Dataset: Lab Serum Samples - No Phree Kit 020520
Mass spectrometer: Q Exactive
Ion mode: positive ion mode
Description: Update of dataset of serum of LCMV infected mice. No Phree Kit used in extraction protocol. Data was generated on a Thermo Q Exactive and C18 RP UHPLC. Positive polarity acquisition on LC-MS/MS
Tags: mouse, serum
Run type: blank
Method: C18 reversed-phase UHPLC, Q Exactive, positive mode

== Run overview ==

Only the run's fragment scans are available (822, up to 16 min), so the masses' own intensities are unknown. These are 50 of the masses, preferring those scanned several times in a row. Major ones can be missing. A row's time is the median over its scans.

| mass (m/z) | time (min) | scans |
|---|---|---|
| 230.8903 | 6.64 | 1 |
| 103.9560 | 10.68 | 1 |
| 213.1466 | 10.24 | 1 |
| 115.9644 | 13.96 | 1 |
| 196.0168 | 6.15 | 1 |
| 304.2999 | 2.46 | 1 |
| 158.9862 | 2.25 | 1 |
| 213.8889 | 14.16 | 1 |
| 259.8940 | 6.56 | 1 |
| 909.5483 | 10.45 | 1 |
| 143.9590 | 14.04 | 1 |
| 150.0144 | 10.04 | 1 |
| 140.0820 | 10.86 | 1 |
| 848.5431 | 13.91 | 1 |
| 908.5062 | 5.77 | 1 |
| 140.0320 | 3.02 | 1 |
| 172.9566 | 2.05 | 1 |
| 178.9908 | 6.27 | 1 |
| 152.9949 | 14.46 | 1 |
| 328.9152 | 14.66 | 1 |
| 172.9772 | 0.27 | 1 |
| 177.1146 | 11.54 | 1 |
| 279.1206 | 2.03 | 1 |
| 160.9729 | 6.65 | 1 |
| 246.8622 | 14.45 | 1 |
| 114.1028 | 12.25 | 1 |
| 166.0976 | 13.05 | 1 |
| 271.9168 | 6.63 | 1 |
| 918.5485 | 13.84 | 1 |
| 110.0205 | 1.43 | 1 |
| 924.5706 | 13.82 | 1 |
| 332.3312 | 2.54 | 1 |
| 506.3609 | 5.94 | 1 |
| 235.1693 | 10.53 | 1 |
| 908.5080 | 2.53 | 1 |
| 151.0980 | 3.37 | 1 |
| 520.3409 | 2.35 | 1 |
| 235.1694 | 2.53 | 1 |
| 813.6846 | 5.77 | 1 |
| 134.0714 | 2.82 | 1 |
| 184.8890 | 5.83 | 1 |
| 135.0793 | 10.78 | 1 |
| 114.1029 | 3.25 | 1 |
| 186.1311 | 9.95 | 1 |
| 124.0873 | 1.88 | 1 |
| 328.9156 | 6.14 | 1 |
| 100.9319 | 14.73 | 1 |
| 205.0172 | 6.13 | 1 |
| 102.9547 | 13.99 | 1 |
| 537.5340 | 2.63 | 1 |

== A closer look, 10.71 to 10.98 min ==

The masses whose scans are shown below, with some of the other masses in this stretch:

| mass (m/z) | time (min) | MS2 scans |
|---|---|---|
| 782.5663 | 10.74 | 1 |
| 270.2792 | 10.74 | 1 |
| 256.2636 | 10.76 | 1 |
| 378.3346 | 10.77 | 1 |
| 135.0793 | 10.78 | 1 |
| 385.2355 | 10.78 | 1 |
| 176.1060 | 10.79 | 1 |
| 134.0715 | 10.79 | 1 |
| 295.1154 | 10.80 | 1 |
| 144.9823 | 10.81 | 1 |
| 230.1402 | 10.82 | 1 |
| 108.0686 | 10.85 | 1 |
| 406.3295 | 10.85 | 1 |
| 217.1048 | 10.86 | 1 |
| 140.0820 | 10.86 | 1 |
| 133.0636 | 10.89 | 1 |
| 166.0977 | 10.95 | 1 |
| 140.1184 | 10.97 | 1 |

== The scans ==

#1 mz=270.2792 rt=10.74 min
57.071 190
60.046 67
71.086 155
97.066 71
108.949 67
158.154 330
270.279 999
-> Likely formula C17H35NO ([M+H]+, ion C17H36NO+).
Ranked candidates for C17H35NO [M+H]+: 0.15 N,N-bis(2-ethylhexyl)formamide, CCCCC(CC)CN(C=O)CC(CC)CCCC; 0.06 N,N-dioctylformamide, CCCCCCCCN(C=O)CCCCCCCC; 0.04 N-octylnonanamide, CCCCCCCCNC(=O)CCCCCCCC; 0.75 something else
Fragment ions: 57.071 C4H9+; 60.046 C2H6NO+; 71.086 C5H11+ (loss of C12H25NO); 97.066 C6H9O+; 270.279 precursor

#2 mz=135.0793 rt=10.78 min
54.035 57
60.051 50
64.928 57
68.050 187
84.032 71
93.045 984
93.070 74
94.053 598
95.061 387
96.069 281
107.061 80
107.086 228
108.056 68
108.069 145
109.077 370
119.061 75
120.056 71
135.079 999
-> Precursor loses HCN to 108.069, CO to 107.086. Fragments with one fitting formula: 120.056 C6H6N3+, 119.061 C7H7N2+, 108.056 C5H6N3+, 107.086 C8H11+, 107.061 C6H7N2+, 95.061 C5H7N2+, 93.070 C7H9+, 93.045 C5H5N2+, 68.050 C4H6N+.

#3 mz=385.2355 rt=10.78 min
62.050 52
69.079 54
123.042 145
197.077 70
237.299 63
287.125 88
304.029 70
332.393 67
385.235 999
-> Likely formula C22H34O4 ([M+Na]+, ion C22H34NaO4+).

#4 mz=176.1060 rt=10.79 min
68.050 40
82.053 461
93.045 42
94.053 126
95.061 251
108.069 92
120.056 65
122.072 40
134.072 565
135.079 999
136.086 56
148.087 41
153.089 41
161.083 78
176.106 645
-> Fragments with one fitting formula: 161.083 C8H9N4+, 134.072 C7H8N3+, 120.056 C6H6N3+.

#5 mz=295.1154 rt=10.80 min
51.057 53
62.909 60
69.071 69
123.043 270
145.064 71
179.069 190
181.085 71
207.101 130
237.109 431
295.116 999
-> Composition C13H20NaO6+; not identified further. A better scan would help confirm this.
Fragment ions: 69.071 C5H9+; 123.043 C5H8NaO2+ (loss of C8H12O4); 145.064 C8H10NaO+ (loss of C5H10O5); 179.069 C8H12NaO3+ (loss of C5H8O3); 181.085 C8H14NaO3+ (loss of C5H6O3); 207.101 C10H16NaO3+ (loss of C3H4O3); 295.116 precursor

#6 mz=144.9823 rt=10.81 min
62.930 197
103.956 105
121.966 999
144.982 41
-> Likely inorganic or metal-containing ion.

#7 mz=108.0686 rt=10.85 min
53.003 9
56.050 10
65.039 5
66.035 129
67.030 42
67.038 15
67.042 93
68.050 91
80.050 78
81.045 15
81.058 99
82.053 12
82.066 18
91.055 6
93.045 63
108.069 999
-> Precursor loses HCN to 81.058. Fragments with one fitting formula: 93.045 C5H5N2+, 81.045 C4H5N2+, 80.050 C5H6N+, 68.050 C4H6N+, 67.030 C3H3N2+, 66.035 C4H4N+.

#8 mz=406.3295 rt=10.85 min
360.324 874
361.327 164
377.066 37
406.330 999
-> Tentative composition C23H45NNaO3+.

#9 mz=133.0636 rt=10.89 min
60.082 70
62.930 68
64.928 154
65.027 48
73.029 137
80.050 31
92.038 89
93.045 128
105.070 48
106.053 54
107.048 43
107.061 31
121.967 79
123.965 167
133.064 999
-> Precursor loses HCN to 106.053, CO to 105.070. Fragments with one fitting formula: 105.070 C8H9+, 93.045 C5H5N2+.

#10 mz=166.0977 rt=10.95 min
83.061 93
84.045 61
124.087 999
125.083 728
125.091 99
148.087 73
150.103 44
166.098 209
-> Likely formula C8H11N3O ([M+H]+, ion C8H12N3O+).
Ranked candidates for C8H11N3O [M+H]+: 0.09 N-(2,5-dimethylpyrimidin-4-yl)acetamide, CC(=O)Nc1nc(C)ncc1C (in silico); 0.04 CC(=O)Nc1cnc(C)nc1C (in silico); 0.04 CC(=O)Nc1nc(C)cnc1C (in silico); 0.83 something else
Fragment ions: 83.061 C4H7N2+ (loss of C4H5NO); 84.045 C4H6NO+ (loss of C4H6N2); 124.087 C6H10N3+ (loss of C2H2O); 148.087 C8H10N3+ (loss of H2O); 166.098 precursor

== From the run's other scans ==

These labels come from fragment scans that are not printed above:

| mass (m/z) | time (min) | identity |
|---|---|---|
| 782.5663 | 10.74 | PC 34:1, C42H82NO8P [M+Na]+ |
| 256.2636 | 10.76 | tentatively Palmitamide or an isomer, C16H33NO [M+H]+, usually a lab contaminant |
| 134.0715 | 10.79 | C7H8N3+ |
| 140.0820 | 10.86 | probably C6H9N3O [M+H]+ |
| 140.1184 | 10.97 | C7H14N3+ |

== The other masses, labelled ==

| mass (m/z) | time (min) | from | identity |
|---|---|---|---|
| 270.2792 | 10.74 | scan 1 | probably C17H35NO [M+H]+ |
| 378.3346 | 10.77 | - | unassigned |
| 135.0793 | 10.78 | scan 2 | unassigned |
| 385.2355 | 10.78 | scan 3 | probably C22H34O4 [M+Na]+ |
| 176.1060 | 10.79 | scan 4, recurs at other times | unassigned (perhaps background, or a peak's tail) |
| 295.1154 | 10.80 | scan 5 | probably C13H20NaO6+ |
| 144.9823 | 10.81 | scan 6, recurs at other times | probably an inorganic or metal-containing ion (perhaps background, or a peak's tail) |
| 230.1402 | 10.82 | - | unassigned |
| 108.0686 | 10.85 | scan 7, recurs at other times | unassigned (perhaps background, or a peak's tail) |
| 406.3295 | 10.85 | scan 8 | tentatively C23H45NNaO3+ |
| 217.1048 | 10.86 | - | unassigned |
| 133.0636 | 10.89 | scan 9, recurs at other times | unassigned (perhaps background, or a peak's tail) |
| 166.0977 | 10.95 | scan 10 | probably C8H11N3O [M+H]+ |